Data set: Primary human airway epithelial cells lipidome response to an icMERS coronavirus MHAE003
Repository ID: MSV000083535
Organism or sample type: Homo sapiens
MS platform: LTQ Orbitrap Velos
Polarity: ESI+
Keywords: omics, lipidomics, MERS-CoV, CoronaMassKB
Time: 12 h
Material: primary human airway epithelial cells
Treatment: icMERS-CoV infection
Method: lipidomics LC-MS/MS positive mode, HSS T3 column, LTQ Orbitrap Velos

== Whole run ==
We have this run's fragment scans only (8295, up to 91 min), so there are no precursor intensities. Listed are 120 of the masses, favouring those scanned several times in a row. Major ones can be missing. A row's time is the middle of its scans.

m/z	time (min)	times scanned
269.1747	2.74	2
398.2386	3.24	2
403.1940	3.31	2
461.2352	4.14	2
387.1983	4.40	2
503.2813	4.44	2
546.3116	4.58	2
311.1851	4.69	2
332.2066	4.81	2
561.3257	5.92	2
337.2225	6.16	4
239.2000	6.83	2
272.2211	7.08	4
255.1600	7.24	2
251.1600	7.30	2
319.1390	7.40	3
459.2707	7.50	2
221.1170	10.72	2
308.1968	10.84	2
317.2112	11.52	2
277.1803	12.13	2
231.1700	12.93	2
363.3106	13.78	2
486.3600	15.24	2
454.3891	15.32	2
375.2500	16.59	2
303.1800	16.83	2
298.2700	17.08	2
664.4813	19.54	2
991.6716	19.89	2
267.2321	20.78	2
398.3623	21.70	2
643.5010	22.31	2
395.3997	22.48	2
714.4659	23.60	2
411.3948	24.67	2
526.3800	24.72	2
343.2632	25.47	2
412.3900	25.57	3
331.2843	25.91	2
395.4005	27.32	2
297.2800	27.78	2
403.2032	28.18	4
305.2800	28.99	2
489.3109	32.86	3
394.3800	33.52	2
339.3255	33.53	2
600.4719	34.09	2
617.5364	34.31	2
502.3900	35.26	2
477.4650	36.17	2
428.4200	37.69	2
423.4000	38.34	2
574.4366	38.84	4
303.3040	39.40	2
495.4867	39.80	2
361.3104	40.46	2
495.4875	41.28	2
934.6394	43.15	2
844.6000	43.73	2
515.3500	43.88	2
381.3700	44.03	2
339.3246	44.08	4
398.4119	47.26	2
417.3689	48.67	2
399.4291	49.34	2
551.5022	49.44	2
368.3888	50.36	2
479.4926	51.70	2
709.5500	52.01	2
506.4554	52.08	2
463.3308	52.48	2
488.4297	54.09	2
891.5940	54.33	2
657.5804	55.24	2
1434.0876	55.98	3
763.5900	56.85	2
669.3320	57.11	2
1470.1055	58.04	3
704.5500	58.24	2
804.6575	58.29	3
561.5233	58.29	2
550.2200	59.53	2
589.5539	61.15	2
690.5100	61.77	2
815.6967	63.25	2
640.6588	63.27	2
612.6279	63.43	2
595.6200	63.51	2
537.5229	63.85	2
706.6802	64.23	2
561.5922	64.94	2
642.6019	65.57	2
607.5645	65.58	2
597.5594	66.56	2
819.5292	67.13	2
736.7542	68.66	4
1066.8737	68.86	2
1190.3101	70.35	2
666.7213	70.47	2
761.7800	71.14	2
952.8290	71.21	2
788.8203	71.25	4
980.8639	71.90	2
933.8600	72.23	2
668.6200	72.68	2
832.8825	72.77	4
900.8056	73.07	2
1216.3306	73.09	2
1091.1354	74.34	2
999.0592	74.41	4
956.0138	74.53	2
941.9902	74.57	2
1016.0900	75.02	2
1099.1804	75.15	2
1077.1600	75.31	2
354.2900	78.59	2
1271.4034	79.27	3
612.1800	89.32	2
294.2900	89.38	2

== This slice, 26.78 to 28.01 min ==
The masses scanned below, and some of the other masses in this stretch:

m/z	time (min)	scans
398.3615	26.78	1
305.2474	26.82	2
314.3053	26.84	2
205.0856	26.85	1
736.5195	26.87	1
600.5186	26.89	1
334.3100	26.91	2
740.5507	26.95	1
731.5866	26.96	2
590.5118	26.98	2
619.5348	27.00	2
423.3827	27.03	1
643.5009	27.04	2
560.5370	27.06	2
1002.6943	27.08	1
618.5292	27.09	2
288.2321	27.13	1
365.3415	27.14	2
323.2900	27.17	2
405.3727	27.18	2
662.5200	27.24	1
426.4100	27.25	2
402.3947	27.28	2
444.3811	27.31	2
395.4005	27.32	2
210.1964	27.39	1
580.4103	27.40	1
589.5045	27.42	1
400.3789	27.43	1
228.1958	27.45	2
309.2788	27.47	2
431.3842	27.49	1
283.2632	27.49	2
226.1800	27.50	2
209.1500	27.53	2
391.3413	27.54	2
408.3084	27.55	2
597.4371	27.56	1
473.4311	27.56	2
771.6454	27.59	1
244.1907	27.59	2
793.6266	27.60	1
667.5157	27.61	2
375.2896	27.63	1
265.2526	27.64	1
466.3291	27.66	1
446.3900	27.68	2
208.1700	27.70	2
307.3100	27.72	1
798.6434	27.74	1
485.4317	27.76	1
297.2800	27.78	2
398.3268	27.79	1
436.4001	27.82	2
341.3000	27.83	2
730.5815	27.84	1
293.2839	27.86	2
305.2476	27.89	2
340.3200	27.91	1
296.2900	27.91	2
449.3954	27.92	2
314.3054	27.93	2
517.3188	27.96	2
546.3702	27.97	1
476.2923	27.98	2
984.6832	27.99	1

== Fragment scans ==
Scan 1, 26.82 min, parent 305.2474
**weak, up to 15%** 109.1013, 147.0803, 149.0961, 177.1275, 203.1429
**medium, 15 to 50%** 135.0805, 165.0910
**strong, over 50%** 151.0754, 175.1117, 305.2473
The ion is C20H33O2+. (p = 1.00).
Peak assignments: 305.2473 C20H33O2+ precursor; 203.1429 C14H19O+; 177.1275 C12H17O+; 175.1117 C12H15O+; 165.0910 C10H13O2+; 151.0754 C9H11O2+; 149.0961 C10H13O+; 147.0803 C10H11O+; 135.0805 C9H11O+; 109.1013 C8H13+

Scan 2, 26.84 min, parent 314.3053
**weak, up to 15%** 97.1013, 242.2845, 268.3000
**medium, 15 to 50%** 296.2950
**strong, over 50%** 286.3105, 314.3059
C19H40NO2+; most likely C19H39NO2 as [M+H]+. No structure assigned. (p = 0.82).
Peak assignments: 314.3059 C19H40NO2+ precursor; 296.2950 C19H38NO+; 286.3105 C18H40NO+

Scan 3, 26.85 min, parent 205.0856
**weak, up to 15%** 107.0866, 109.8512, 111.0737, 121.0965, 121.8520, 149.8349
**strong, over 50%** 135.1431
Low-mass fragments fit 107.0866 C8H11+.

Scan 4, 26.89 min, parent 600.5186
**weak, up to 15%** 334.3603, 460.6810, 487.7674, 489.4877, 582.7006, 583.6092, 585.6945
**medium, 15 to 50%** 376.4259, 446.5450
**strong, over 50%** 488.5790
Likely inorganic or metal-containing ion. (p = 0.65)

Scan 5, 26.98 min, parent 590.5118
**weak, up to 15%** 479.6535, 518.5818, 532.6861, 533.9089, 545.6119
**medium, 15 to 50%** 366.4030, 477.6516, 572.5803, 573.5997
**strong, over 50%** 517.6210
Likely inorganic or metal-containing ion. (p = 0.65)

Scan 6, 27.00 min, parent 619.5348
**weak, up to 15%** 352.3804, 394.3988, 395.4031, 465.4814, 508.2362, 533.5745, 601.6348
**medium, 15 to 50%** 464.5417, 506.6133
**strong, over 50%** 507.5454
Likely inorganic or metal-containing ion. (p = 0.65)

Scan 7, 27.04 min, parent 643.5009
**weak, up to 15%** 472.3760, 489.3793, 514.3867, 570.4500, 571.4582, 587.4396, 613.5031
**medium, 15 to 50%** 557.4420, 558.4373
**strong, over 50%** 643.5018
Likely inorganic or metal-containing ion. A better scan would help confirm this. (p = 0.77)

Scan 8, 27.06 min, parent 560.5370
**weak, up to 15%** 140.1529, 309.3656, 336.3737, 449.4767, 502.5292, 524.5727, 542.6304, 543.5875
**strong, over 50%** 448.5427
Likely inorganic or metal-containing ion. (p = 0.65)

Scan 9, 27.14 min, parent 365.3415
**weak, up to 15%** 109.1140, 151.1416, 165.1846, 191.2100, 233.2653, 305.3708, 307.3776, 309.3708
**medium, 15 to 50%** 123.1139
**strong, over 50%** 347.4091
The ion is C24H45O2+. A better scan would help confirm this. Some main peaks are unassigned, so the spectrum may be mixed.

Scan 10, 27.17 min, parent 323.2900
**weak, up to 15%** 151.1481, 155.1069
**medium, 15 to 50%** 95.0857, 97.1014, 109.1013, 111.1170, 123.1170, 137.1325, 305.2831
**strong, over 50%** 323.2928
Low-mass fragments fit 123.1170 C9H15+, 111.1170 C8H15+, 109.1013 C8H13+, 97.1014 C7H13+, 95.0857 C7H11+.

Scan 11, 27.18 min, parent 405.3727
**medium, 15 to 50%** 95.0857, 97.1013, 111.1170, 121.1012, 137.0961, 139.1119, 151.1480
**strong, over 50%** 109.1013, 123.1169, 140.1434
Best ion formula, uncertain: C27H49O2+. (p = 0.80).
Peak assignments: 151.1480 C11H19+; 139.1119 C9H15O+; 137.0961 C9H13O+; 123.1169 C9H15+; 121.1012 C9H13+; 111.1170 C8H15+; 109.1013 C8H13+; 97.1013 C7H13+; 95.0857 C7H11+

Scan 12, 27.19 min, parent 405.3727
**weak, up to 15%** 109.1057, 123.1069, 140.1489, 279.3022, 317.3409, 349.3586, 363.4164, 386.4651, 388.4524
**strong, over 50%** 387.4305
Best ion formula, uncertain: C27H49O2+. A better scan would help confirm this.

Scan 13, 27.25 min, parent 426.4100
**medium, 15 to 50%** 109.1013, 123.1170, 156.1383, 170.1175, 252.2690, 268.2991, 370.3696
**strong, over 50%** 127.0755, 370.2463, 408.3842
Low-mass fragments fit 123.1170 C9H15+, 109.1013 C8H13+.

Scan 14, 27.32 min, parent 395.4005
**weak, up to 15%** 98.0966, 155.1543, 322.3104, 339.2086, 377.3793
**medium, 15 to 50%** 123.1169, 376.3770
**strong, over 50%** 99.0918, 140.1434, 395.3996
Best ion formula, uncertain: C25H51N2O+. (p = 0.78).
Peak assignments: 395.3996 C25H51N2O+ precursor; 322.3104 C21H40NO+; 155.1543 C9H19N2+; 140.1434 C9H18N+; 123.1169 C9H15+; 99.0918 C5H11N2+; 98.0966 C6H12N+

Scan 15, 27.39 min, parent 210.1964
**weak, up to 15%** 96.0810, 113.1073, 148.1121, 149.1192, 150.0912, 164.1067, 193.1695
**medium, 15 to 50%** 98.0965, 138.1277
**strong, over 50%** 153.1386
C12H24N3+; most likely C12H23N3 as [M+H]+. No structure assigned. (p = 0.85).
Peak assignments: 193.1695 C12H21N2+; 153.1386 C9H17N2+; 138.1277 C9H16N+; 113.1073 C6H13N2+; 98.0965 C6H12N+; 96.0810 C6H10N+

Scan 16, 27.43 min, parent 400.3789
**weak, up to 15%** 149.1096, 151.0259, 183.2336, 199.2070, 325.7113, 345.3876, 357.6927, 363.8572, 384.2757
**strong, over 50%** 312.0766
Best ion formula, uncertain: C24H50NO3+. A better scan would help confirm this. Some main peaks are unassigned, so the spectrum may be mixed.

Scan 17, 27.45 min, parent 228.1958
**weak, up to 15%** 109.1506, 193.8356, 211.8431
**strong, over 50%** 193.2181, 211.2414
The ion is C13H26NO2+. A better scan would help confirm this. Some main peaks are unassigned, so the spectrum may be mixed.

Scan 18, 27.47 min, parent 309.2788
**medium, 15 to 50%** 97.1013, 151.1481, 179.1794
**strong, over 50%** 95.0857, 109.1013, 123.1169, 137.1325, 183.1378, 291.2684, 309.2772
The ion is C20H37O2+. (p = 1.00).
Peak assignments: 309.2772 C20H37O2+ precursor; 291.2684 C20H35O+; 183.1378 C11H19O2+; 179.1794 C13H23+; 151.1481 C11H19+; 137.1325 C10H17+; 123.1169 C9H15+; 109.1013 C8H13+; 97.1013 C7H13+; 95.0857 C7H11+

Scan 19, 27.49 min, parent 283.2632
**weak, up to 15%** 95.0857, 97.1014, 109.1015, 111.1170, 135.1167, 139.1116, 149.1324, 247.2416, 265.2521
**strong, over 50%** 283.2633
C18H35O2+; most likely C18H34O2 as [M+H]+. No structure assigned. (p = 0.73).
Peak assignments: 283.2633 C18H35O2+ precursor; 265.2521 C18H33O+; 247.2416 C18H31+; 149.1324 C11H17+; 139.1116 C9H15O+; 135.1167 C10H15+; 111.1170 C8H15+; 109.1015 C8H13+; 97.1014 C7H13+; 95.0857 C7H11+

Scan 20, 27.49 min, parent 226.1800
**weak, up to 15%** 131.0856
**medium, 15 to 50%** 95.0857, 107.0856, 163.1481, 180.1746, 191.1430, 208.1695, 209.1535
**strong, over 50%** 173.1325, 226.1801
The ion is C13H24NO2+. (p = 1.00).
Peak assignments: 226.1801 C13H24NO2+ precursor; 209.1535 C13H21O2+; 208.1695 C13H22NO+; 191.1430 C13H19O+; 180.1746 C12H22N+; 173.1325 C13H17+; 163.1481 C12H19+; 131.0856 C10H11+; 107.0856 C8H11+; 95.0857 C7H11+

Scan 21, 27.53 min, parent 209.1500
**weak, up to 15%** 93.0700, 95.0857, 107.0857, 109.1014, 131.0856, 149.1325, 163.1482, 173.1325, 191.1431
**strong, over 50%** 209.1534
Unassigned.

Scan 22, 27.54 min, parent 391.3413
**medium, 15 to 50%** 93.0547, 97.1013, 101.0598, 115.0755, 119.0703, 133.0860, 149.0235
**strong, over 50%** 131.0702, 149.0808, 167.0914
C22H47O5+; most likely C22H46O5 as [M+H]+. No structure assigned. (p = 0.98).
Peak assignments: 167.0914 C6H15O5+; 149.0808 C6H13O4+; 131.0702 C6H11O3+; 119.0703 C5H11O3+; 115.0755 C6H11O2+; 101.0598 C5H9O2+; 97.1013 C7H13+; 93.0547 C3H9O3+
Candidates for C22H46O5 [M+H]+, with the chance of each: CC(C)CCCC(C)CCCC(C)CCCOCC(O)COCC(O)CO (0.26); 3-(3-hexadecoxy-2-hydroxypropoxy)propane-1,2-diol, CCCCCCCCCCCCCCCCOCC(O)COCC(O)CO (0.14); something else (0.60)

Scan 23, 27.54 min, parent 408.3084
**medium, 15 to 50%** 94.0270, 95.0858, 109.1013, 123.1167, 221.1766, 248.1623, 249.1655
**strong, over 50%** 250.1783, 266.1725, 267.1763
Best ion formula, uncertain: C24H42NO4+. A better scan would help confirm this.

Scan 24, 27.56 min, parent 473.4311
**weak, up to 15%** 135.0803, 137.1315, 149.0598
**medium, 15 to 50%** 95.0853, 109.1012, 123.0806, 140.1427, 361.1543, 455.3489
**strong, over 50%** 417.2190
Low-mass fragments fit 140.1427 C9H18N+, 109.1012 C8H13+, 95.0853 C7H11+.

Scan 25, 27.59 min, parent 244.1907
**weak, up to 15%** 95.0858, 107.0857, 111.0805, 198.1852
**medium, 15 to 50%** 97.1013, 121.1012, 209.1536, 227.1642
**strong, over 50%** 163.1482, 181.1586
The ion is C13H26NO3+. (p = 1.00).
Peak assignments: 227.1642 C13H23O3+; 209.1536 C13H21O2+; 198.1852 C12H24NO+; 181.1586 C12H21O+; 163.1482 C12H19+; 121.1012 C9H13+; 111.0805 C7H11O+; 107.0857 C8H11+; 97.1013 C7H13+; 95.0858 C7H11+

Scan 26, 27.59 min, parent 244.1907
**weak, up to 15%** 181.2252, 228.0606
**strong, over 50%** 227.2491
Best ion formula, uncertain: C13H26NO3+. Some main peaks are unassigned, so the spectrum may be mixed.

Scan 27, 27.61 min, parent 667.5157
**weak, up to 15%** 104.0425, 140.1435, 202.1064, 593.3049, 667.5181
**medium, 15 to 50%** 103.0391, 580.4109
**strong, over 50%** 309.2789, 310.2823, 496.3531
Likely inorganic or metal-containing ion. A better scan would help confirm this. (p = 0.78)

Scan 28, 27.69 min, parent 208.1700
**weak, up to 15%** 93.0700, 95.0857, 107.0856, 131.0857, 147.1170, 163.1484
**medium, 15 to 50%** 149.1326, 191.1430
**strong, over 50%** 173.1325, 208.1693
The ion is C13H22NO+. (p = 0.99).
Peak assignments: 208.1693 C13H22NO+ precursor; 191.1430 C13H19O+; 173.1325 C13H17+; 163.1484 C12H19+; 149.1326 C11H17+; 147.1170 C11H15+; 131.0857 C10H11+; 107.0856 C8H11+; 95.0857 C7H11+; 93.0700 C7H9+

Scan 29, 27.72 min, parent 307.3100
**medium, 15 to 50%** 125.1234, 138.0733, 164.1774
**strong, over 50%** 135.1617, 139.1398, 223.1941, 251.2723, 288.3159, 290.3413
Best ion formula, uncertain: C20H39N2+. Some main peaks are unassigned, so the spectrum may be mixed.

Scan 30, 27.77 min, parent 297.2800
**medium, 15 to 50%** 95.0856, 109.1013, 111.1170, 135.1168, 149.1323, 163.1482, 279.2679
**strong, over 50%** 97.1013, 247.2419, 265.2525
C19H37O2+; most likely C19H36O2 as [M+H]+. No structure assigned. (p = 0.82). Class: Fatty Acyls.
Peak assignments: 279.2679 C19H35O+; 265.2525 C18H33O+; 247.2419 C18H31+; 163.1482 C12H19+; 149.1323 C11H17+; 135.1168 C10H15+; 111.1170 C8H15+; 109.1013 C8H13+; 97.1013 C7H13+; 95.0856 C7H11+

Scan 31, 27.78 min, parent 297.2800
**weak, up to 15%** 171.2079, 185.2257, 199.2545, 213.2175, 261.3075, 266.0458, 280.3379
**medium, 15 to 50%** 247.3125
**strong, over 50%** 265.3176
The ion is C19H37O2+. A better scan would help confirm this. Some main peaks are unassigned, so the spectrum may be mixed.

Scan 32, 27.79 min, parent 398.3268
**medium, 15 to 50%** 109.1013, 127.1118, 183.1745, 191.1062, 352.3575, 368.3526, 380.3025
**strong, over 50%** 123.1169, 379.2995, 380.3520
Low-mass fragments fit 123.1169 C9H15+, 109.1013 C8H13+.

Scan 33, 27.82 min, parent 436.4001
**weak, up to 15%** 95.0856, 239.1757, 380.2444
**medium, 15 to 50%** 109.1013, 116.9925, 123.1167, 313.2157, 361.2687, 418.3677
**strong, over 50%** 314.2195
Low-mass fragments fit 123.1167 C9H15+, 109.1013 C8H13+, 95.0856 C7H11+.

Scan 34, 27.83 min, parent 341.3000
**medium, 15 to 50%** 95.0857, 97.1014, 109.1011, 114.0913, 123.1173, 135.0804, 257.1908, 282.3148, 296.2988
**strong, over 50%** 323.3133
Low-mass fragments fit 123.1173 C9H15+, 109.1011 C8H13+, 97.1014 C7H13+, 95.0857 C7H11+.

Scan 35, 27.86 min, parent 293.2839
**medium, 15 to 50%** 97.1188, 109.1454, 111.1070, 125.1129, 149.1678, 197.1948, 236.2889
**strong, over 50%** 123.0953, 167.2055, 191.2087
The ion is C20H37O+. A better scan would help confirm this. Some main peaks are unassigned, so the spectrum may be mixed.

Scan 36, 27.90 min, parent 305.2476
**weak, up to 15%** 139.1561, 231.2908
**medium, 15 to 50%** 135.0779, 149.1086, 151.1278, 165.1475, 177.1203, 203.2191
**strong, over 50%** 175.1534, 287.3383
The ion is C20H33O2+. A better scan would help confirm this. Some main peaks are unassigned, so the spectrum may be mixed.

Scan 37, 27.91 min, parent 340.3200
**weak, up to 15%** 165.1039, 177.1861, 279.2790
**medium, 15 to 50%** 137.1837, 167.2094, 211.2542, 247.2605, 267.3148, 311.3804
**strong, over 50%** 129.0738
The ion is C21H42NO2+. A better scan would help confirm this. Some main peaks are unassigned, so the spectrum may be mixed.

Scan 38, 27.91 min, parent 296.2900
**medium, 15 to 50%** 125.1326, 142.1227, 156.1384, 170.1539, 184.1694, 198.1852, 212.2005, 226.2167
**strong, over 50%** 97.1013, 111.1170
No confident match or formula.

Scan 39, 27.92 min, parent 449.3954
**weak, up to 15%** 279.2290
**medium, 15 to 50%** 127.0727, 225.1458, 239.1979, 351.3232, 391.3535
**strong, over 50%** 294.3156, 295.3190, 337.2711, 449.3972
No annotation.

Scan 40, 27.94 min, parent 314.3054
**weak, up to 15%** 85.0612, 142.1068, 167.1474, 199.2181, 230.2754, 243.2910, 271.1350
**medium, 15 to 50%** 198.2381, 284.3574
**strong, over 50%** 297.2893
Best ion formula, uncertain: C19H40NO2+. Some main peaks are unassigned, so the spectrum may be mixed.

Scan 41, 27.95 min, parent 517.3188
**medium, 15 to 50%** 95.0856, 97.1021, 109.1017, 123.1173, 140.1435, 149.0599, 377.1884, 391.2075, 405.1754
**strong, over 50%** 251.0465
Low-mass fragments fit 140.1435 C9H18N+, 123.1173 C9H15+, 109.1017 C8H13+, 97.1021 C7H13+, 95.0856 C7H11+.

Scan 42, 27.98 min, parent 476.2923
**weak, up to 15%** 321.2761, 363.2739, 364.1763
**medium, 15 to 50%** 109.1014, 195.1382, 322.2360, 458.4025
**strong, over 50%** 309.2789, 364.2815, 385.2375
Low-mass fragments fit 109.1014 C8H13+.

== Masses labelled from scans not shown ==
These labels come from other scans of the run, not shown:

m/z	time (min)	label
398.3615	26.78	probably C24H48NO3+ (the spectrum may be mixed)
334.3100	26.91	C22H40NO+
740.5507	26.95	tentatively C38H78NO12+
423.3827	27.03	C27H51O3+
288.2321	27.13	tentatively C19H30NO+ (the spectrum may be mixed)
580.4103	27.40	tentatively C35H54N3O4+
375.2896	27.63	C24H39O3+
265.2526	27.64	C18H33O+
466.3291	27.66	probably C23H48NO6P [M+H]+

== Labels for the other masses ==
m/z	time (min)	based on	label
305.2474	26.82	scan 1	C20H33O2+
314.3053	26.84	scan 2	probably C19H39NO2 [M+H]+
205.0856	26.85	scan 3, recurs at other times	unlabelled (perhaps background, or a peak's tail)
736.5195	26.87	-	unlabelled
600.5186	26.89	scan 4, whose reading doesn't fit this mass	unlabelled
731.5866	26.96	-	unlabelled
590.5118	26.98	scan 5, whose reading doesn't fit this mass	unlabelled
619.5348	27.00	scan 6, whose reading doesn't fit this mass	unlabelled
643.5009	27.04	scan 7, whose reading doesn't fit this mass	unlabelled
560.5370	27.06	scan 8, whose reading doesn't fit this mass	unlabelled
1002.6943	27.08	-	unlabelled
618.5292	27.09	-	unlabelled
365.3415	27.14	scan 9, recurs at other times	probably C24H45O2+ (the spectrum may be mixed) (perhaps background, or a peak's tail)
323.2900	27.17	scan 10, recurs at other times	unlabelled (perhaps background, or a peak's tail)
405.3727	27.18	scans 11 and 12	tentatively C27H49O2+
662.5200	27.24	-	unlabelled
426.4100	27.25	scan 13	unlabelled
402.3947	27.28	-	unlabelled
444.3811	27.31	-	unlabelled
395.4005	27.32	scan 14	tentatively C25H51N2O+
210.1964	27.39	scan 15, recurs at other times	probably C12H23N3 [M+H]+ (perhaps background, or a peak's tail)
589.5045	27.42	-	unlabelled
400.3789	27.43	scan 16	tentatively C24H50NO3+ (the spectrum may be mixed)
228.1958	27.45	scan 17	probably C13H26NO2+ (the spectrum may be mixed)
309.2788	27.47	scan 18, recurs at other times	C20H37O2+ (perhaps background, or a peak's tail)
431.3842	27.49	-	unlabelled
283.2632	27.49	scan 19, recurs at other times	probably C18H34O2 [M+H]+ (perhaps background, or a peak's tail)
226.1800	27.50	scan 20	C13H24NO2+
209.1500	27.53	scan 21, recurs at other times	unlabelled (perhaps background, or a peak's tail)
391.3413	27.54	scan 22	probably C22H46O5 [M+H]+
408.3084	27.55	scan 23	tentatively C24H42NO4+
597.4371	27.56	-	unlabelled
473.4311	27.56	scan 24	unlabelled
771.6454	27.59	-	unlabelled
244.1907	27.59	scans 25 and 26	C13H26NO3+
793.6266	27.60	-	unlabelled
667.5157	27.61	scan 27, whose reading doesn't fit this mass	unlabelled
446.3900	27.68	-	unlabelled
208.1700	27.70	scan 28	C13H22NO+
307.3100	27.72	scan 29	tentatively C20H39N2+ (the spectrum may be mixed)
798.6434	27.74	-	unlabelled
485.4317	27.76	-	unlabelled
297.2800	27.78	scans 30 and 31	probably C19H36O2 [M+H]+
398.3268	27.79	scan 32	unlabelled
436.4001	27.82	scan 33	unlabelled
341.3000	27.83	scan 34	unlabelled
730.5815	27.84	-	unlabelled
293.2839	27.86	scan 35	probably C20H37O+ (the spectrum may be mixed)
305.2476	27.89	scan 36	probably C20H33O2+ (the spectrum may be mixed)
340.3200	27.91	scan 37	probably C21H42NO2+ (the spectrum may be mixed)
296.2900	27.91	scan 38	unlabelled
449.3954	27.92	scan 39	unlabelled
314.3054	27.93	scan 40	tentatively C19H40NO2+ (the spectrum may be mixed)
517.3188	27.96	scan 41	unlabelled
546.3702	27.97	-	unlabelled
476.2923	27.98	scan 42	unlabelled
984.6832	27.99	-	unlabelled